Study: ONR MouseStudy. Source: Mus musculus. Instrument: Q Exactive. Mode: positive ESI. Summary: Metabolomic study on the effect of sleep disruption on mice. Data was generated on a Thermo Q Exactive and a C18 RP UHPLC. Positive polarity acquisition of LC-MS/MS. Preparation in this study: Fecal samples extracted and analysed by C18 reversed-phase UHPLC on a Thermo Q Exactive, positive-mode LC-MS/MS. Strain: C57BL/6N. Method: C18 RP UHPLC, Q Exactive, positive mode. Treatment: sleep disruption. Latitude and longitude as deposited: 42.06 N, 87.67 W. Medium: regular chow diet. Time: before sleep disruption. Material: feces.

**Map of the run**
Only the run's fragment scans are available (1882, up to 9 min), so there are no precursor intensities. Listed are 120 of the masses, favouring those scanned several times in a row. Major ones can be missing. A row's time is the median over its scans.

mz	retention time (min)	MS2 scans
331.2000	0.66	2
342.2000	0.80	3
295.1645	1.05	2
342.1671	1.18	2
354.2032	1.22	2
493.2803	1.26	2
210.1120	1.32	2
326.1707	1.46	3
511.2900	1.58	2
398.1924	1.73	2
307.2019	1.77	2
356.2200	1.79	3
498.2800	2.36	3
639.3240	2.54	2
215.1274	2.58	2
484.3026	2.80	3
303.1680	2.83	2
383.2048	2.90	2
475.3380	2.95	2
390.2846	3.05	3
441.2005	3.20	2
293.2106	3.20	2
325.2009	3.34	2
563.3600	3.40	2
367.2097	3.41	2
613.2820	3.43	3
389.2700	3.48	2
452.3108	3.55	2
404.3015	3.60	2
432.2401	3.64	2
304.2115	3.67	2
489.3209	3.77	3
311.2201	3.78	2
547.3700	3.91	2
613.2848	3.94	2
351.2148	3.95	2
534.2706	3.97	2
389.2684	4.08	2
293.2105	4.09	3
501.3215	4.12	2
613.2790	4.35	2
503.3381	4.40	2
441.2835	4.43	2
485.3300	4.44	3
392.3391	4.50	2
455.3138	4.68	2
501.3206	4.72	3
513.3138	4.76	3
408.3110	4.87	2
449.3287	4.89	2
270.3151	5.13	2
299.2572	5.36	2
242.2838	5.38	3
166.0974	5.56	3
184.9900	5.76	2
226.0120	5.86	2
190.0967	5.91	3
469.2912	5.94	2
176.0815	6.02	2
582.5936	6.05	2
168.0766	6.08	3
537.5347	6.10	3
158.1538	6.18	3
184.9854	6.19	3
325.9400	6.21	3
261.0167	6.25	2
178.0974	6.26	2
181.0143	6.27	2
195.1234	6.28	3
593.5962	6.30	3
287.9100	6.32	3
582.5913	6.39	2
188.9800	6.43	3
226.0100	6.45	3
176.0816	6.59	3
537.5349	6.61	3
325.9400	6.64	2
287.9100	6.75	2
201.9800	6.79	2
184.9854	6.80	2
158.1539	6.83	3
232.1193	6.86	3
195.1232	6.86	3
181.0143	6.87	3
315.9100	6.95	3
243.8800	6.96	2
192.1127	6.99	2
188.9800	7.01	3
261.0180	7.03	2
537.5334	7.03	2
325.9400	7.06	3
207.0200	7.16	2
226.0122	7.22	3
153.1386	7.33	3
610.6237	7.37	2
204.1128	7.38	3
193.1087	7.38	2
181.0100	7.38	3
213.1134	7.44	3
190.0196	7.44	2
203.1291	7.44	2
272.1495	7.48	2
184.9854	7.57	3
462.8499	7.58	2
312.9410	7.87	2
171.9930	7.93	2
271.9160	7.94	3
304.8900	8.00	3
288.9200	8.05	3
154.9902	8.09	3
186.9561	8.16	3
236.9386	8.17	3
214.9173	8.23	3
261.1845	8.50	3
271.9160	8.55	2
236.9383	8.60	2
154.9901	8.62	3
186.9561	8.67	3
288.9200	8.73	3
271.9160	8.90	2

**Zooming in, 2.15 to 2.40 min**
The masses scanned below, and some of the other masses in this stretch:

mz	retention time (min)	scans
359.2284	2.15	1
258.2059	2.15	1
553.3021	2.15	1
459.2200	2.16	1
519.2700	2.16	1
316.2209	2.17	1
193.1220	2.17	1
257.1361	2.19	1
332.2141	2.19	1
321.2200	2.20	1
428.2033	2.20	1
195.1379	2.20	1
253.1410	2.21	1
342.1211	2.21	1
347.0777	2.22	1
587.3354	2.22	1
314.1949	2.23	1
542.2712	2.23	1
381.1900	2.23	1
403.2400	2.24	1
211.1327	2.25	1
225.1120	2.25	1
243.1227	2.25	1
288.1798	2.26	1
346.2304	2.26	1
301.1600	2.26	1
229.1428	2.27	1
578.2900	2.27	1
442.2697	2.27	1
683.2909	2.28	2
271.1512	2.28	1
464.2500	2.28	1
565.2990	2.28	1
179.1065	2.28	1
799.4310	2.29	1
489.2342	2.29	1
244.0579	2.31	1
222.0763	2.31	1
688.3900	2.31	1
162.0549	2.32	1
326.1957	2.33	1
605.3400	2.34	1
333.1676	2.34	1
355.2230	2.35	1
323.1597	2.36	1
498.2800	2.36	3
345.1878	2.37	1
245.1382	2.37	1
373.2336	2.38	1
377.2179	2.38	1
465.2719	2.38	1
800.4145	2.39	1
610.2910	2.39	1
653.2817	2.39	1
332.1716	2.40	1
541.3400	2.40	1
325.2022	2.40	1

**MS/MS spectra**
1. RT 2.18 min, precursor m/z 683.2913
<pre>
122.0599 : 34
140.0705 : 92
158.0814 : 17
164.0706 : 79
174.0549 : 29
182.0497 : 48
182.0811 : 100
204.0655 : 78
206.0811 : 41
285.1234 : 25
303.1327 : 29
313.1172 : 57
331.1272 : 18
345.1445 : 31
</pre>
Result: No annotation.

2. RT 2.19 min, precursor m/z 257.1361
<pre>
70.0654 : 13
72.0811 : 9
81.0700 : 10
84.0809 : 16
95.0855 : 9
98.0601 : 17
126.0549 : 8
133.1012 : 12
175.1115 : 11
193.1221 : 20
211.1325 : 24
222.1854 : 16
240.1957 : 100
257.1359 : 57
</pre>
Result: By mass alone: 133.1012 C10H13+, 84.0809 C5H10N+, 81.0700 C6H9+, 72.0811 C4H10N+, 70.0654 C4H8N+.

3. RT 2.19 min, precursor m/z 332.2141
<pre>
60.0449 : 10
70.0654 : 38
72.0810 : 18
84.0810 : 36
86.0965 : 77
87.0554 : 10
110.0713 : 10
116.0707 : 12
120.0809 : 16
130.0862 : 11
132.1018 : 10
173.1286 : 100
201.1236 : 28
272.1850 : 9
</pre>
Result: Likely formula C15H29N3O5 ([M+H]+, ion C15H30N3O5+). Estimated probability 0.81.

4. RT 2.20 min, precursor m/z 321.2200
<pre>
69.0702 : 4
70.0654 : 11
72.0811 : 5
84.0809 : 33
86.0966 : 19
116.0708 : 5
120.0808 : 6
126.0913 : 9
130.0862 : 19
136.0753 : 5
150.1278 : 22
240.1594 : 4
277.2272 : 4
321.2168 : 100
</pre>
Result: Ion formula probably C18H29N2O3+. This scan alone may not settle the call. Estimated probability 0.66.

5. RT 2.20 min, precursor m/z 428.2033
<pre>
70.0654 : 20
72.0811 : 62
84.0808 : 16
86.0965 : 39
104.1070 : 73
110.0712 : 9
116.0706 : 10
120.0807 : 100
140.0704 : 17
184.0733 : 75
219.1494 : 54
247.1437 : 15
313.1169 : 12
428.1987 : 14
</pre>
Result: Likely the lipid LPC 9:1;O2 (C17H34NO9P, [M+H]+). Estimated probability 0.76.

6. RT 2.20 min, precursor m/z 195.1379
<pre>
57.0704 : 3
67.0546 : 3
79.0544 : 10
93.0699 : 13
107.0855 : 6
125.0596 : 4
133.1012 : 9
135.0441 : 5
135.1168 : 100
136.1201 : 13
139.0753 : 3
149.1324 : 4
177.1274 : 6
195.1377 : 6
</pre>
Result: The ion is C12H19O2+. Estimated probability 1.00.

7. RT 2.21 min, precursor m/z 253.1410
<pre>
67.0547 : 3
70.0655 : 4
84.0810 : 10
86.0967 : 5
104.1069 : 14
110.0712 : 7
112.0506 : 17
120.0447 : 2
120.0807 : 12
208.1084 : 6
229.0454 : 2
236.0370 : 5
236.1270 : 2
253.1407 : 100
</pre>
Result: By mass alone: 120.0807 C8H10N+, 104.1069 C5H14NO+, 86.0967 C5H12N+, 84.0810 C5H10N+, 70.0655 C4H8N+.

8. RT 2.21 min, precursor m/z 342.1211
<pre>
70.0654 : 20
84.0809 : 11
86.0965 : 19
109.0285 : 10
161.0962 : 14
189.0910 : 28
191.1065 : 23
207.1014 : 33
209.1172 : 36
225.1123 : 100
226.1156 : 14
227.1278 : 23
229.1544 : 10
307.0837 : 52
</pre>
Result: Neutral losses: H2O + NH3 to 307.0837. Ion formula probably C12H24NO8S+. Some main peaks are unassigned, so the spectrum may be mixed.

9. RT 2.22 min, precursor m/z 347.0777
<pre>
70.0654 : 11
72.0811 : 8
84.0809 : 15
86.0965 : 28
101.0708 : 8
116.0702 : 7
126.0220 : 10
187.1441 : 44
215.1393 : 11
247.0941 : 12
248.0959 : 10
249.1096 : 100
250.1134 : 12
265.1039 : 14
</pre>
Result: By mass alone: 101.0708 C4H9N2O+, 86.0965 C5H12N+, 84.0809 C5H10N+, 72.0811 C4H10N+, 70.0654 C4H8N+.

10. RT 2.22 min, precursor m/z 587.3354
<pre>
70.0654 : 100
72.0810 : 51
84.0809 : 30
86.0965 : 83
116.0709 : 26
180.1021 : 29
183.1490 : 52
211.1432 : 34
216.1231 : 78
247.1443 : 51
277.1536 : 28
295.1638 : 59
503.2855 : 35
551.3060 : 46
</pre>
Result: Likely formula C26H46N6O9 ([M+H]+, ion C26H47N6O9+). This scan alone may not settle the call. Estimated probability 0.82.

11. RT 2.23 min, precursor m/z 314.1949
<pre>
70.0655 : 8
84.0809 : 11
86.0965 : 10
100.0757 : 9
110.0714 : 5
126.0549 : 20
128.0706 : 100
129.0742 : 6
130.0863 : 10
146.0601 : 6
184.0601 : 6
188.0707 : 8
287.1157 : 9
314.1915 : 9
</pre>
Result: The ion is C16H28NO5+. This scan alone may not settle the call. Estimated probability 0.94.

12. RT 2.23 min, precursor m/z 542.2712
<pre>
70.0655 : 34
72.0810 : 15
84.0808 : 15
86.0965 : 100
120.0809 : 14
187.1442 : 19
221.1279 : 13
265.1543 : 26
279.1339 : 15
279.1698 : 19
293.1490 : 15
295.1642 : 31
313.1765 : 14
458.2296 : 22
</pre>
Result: Peaks explained: 295.1642 C15H23N2O4+, 86.0965 C5H12N+, 70.0655 C4H8N+. Likely formula C25H39N3O10 ([M+H]+, ion C25H40N3O10+). Estimated probability 0.93.
Possible structures for C25H39N3O10 [M+H]+ (probability): 0.16 CC(C)CC(NC(=O)C(NCC(=O)C(O)C(O)C(O)CO)C(C)O)C(=O)NC(Cc1ccccc1)C(=O)O (in silico); 0.03 CCC(C)C(NC(=O)C(NCC(=O)C(O)C(O)C(O)CO)C(C)O)C(=O)NC(Cc1ccccc1)C(=O)O (in silico); 0.81 something else

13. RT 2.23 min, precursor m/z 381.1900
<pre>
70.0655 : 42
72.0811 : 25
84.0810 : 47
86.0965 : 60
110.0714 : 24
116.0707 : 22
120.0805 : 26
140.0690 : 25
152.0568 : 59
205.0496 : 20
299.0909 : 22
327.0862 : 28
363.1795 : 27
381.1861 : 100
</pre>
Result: Neutral losses: H2O to 363.1795. By mass alone: 120.0805 C8H10N+, 86.0965 C5H12N+, 84.0810 C5H10N+, 72.0811 C4H10N+, 70.0655 C4H8N+.

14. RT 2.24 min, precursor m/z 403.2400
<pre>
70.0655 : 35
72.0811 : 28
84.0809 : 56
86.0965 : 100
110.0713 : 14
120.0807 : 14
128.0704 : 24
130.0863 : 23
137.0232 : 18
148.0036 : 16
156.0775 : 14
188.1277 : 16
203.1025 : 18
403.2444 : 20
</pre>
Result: By mass alone: 120.0807 C8H10N+, 86.0965 C5H12N+, 84.0809 C5H10N+, 72.0811 C4H10N+, 70.0655 C4H8N+.

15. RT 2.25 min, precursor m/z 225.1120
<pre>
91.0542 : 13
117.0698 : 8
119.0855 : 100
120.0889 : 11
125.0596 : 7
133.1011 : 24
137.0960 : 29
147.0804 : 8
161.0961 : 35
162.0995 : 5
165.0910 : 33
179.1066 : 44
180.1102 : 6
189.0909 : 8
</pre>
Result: The ion is C12H17O4+. Estimated probability 1.00.

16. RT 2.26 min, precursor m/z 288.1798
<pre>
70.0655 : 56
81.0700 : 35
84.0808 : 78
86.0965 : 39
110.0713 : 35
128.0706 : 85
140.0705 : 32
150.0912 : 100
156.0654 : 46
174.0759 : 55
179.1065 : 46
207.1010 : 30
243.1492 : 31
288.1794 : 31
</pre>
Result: Ion formula probably C14H26NO5+. Estimated probability 0.55.

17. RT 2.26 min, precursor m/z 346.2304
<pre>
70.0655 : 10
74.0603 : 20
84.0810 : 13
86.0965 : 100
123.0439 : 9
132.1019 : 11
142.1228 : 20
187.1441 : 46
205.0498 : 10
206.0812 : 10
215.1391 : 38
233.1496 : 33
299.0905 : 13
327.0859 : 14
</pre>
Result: Likely formula C16H31N3O5 ([M+H]+, ion C16H32N3O5+). This scan alone may not settle the call. Estimated probability 0.86.

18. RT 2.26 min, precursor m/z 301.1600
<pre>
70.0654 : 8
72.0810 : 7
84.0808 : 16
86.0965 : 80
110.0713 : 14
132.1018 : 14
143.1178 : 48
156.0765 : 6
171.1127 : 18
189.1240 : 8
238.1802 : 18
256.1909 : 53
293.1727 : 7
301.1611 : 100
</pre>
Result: By mass alone: 86.0965 C5H12N+, 84.0808 C5H10N+, 72.0810 C4H10N+, 70.0654 C4H8N+.

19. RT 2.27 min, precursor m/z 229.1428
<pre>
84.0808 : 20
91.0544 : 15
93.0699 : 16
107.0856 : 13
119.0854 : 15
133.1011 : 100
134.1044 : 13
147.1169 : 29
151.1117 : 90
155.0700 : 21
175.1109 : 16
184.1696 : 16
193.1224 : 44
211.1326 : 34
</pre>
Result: Neutral losses: H2O to 211.1326, 2 H2O to 193.1224, 3 H2O to 175.1109. By mass alone: 107.0856 C8H11+, 93.0699 C7H9+, 84.0808 C5H10N+.

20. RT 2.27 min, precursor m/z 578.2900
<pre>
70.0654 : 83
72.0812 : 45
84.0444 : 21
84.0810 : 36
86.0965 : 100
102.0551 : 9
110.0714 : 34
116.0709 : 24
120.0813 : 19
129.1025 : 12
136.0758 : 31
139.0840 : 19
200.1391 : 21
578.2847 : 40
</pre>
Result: By mass alone: 116.0709 C5H10NO2+, 86.0965 C5H12N+, 84.0810 C5H10N+, 72.0812 C4H10N+, 70.0654 C4H8N+.

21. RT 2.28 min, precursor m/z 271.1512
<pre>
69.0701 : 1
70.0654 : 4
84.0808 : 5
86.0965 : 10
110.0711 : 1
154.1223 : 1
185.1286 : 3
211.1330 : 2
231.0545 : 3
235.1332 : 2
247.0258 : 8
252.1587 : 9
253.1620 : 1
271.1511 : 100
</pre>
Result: By mass alone: 86.0965 C5H12N+, 84.0808 C5H10N+, 70.0654 C4H8N+, 69.0701 C5H9+.

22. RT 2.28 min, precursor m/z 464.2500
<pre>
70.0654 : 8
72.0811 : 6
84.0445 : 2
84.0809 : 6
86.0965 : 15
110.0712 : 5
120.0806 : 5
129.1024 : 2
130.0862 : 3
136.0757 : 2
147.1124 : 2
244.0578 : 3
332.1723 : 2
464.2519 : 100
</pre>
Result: Likely formula C22H33N5O6 ([M+H]+, ion C22H34N5O6+). This scan alone may not settle the call. Estimated probability 0.86.
Possible structures for C22H33N5O6 [M+H]+ (probability): 0.13 CCC(C)C(NC(=O)C(C)NC(=O)CNC(=O)C(N)Cc1ccccc1)C(=O)NCC(=O)O (in silico); 0.87 something else

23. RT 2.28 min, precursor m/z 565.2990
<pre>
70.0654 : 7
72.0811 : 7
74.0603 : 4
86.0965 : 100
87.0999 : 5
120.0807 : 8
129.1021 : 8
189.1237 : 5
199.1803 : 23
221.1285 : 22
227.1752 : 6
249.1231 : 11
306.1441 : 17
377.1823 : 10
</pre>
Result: Assigned product ions: 377.1823 C18H25N4O5+, 306.1441 C15H20N3O4+, 249.1231 C13H17N2O3+, 221.1285 C12H17N2O2+, 199.1803 C11H23N2O+, 86.0965 C5H12N+. Likely formula C26H40N6O8 ([M+H]+, ion C26H41N6O8+). Estimated probability 0.92.

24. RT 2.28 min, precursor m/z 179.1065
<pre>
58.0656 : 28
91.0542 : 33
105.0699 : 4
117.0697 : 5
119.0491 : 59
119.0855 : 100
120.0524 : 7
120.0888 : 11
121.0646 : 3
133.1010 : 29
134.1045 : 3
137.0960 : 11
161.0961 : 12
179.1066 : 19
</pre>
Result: Neutral losses: H2O to 161.0961, C2H2O to 137.0960, CH2O2 to 133.1010, C2H4O2 to 119.0855. Peaks explained: 119.0855 C9H11+, 119.0491 C8H7O+. Likely formula C11H14O2 ([M+H]+, ion C11H15O2+). Estimated probability 0.75.

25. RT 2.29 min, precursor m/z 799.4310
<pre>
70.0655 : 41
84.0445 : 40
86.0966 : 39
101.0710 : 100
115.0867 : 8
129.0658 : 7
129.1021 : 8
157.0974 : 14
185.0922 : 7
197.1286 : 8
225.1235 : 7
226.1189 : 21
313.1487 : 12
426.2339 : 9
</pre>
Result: Assigned ions: 101.0710 C4H9N2O+, 84.0445 C4H6NO+, 70.0655 C4H8N+. Likely formula C34H58N10O12 ([M+H]+, ion C34H59N10O12+). Estimated probability 0.92.

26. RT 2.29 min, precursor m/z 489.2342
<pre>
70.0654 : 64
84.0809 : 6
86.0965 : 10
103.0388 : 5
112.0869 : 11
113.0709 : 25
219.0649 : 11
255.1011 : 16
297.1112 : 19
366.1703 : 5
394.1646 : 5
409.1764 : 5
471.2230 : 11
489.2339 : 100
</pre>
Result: Neutral losses: H2O to 471.2230. Likely formula C24H32N4O7 ([M+H]+, ion C24H33N4O7+). This scan alone may not settle the call. Estimated probability 0.77.

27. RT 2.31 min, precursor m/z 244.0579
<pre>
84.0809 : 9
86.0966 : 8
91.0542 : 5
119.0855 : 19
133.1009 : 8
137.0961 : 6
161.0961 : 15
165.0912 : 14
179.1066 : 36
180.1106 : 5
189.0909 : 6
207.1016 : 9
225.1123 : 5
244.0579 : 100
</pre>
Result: The ion is C11H11NNaO4+. Another ion of the same compound would help confirm this.

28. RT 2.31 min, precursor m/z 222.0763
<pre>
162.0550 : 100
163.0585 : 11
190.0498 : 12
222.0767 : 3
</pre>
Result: Assigned ions: 190.0498 C10H8NO3+, 162.0550 C9H8NO2+. Likely formula C11H11NO4 ([M+H]+, ion C11H12NO4+). Estimated probability 0.96.
Possible structures for C11H11NO4 [M+H]+ (probability): 0.12 Methyl 5-hydroxyoxindole-3-acetate, COC(=O)CC1C(=O)Nc2ccc(O)cc21; 0.88 something else

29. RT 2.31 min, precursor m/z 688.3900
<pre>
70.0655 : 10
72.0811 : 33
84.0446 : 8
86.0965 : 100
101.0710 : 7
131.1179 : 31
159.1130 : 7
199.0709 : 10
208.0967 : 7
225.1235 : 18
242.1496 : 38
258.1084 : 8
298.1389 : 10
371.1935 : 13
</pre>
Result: Likely formula C30H53N7O11 ([M+H]+, ion C30H54N7O11+). Estimated probability 0.76.

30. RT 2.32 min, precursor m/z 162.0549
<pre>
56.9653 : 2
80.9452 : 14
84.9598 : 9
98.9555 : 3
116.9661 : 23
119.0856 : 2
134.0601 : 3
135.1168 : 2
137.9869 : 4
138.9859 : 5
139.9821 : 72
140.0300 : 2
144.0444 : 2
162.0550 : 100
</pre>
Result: Ion formula probably C9H8NO2+. Possibly formed in the source. Some main peaks are unassigned, so the spectrum may be mixed.

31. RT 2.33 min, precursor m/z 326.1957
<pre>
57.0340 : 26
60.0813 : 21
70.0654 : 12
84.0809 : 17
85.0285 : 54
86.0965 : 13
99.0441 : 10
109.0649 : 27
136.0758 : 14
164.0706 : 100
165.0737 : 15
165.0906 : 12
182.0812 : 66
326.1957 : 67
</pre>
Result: CAR 10:3;O, C17H27NO5, [M+H]+; acylcarnitine by its class-specific fragments.

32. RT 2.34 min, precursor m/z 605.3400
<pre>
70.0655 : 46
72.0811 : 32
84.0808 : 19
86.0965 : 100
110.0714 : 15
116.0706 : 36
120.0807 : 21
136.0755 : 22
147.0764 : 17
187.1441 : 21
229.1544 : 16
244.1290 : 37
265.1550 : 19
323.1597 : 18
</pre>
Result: Likely formula C27H48N4O11 ([M+H]+, ion C27H49N4O11+). This scan alone may not settle the call. Estimated probability 0.85.

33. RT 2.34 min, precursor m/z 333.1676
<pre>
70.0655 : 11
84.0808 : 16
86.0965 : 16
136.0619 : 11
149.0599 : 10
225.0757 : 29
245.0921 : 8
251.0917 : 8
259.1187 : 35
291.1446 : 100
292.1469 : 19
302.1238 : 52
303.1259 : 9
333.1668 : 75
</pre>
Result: Neutral losses: CH5N to 302.1238. Ion formula probably C14H25N2O7+. The call may need more than this one scan. Estimated probability 0.61.

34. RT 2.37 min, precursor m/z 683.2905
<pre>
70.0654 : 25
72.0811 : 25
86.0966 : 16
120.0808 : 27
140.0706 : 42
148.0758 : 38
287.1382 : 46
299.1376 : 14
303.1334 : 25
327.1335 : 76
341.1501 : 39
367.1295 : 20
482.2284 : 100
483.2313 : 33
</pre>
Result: Ion formula probably C29H43N6O13+. The call may need more than this one scan. Estimated probability 0.55.

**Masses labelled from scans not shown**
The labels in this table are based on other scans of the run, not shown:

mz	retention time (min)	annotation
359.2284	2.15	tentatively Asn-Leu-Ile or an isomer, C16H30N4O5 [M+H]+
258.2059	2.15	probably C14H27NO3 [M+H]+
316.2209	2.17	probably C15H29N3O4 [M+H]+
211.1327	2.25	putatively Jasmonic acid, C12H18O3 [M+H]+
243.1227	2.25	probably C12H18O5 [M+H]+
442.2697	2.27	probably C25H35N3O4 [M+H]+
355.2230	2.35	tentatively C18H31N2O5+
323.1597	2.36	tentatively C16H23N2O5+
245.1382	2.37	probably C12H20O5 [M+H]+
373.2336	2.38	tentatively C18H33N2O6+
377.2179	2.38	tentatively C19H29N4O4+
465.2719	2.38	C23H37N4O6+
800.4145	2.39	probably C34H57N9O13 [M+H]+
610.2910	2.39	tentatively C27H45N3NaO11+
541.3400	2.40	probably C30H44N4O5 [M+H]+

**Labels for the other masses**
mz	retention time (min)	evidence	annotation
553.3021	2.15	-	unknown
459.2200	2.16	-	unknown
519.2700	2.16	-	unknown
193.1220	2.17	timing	probably [M+H-H2O]+ of the molecule that gives 211.1327 (putatively Jasmonic acid)
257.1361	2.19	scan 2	unknown
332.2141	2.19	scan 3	probably C15H29N3O5 [M+H]+
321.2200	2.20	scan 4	tentatively C18H29N2O3+
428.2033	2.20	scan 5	likely LPC 9:1;O2, C17H34NO9P [M+H]+
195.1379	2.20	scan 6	C12H19O2+
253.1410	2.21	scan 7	unknown
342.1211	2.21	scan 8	tentatively C12H24NO8S+ (the spectrum may be mixed)
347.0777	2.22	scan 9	unknown
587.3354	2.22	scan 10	probably C26H46N6O9 [M+H]+
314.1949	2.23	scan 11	probably C16H28NO5+
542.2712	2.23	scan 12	probably C25H39N3O10 [M+H]+
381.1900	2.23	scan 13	unknown
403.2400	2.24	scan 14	unknown
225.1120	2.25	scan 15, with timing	probably [M+H-H2O]+ of the molecule that gives 243.1227 (C12H18O5)
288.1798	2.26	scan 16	tentatively C14H26NO5+
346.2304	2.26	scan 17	probably C16H31N3O5 [M+H]+
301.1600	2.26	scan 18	unknown
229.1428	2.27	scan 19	unknown
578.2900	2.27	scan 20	unknown
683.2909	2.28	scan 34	tentatively C29H43N6O13+
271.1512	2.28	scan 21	unknown
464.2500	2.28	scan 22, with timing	probably C22H33N5O6 [M+H]+, though it may just be [M+Na]+ of the molecule that gives 442.2697 (C25H35N3O4)
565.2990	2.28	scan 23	probably C26H40N6O8 [M+H]+
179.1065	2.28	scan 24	probably C11H14O2 [M+H]+
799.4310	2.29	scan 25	probably C34H58N10O12 [M+H]+
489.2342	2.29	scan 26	probably C24H32N4O7 [M+H]+
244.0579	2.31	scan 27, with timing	probably [M+Na]+ of the molecule that gives 222.0763 (C11H11NO4)
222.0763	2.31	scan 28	probably C11H11NO4 [M+H]+
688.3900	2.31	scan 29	probably C30H53N7O11 [M+H]+
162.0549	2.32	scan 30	tentatively C9H8NO2+ (the spectrum may be mixed)
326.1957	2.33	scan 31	CAR 10:3;O, C17H27NO5 [M+H]+
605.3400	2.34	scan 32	probably C27H48N4O11 [M+H]+
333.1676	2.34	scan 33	tentatively C14H25N2O7+
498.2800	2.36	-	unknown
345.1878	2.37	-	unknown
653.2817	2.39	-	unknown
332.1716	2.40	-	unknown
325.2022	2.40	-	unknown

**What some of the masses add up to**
- At 2.25 min, 2 masses probably come from one molecule, putatively Jasmonic acid (C12H18O3): 211.1327 [M+H]+ and 193.1220 [M+H-H2O]+.
- At 2.25 min, 2 masses probably come from one molecule, C12H18O5: 243.1227 [M+H]+ and 225.1120 [M+H-H2O]+.
- At 2.31 min, 2 masses probably come from one molecule, C11H11NO4: 222.0763 [M+H]+ and 244.0579 [M+Na]+.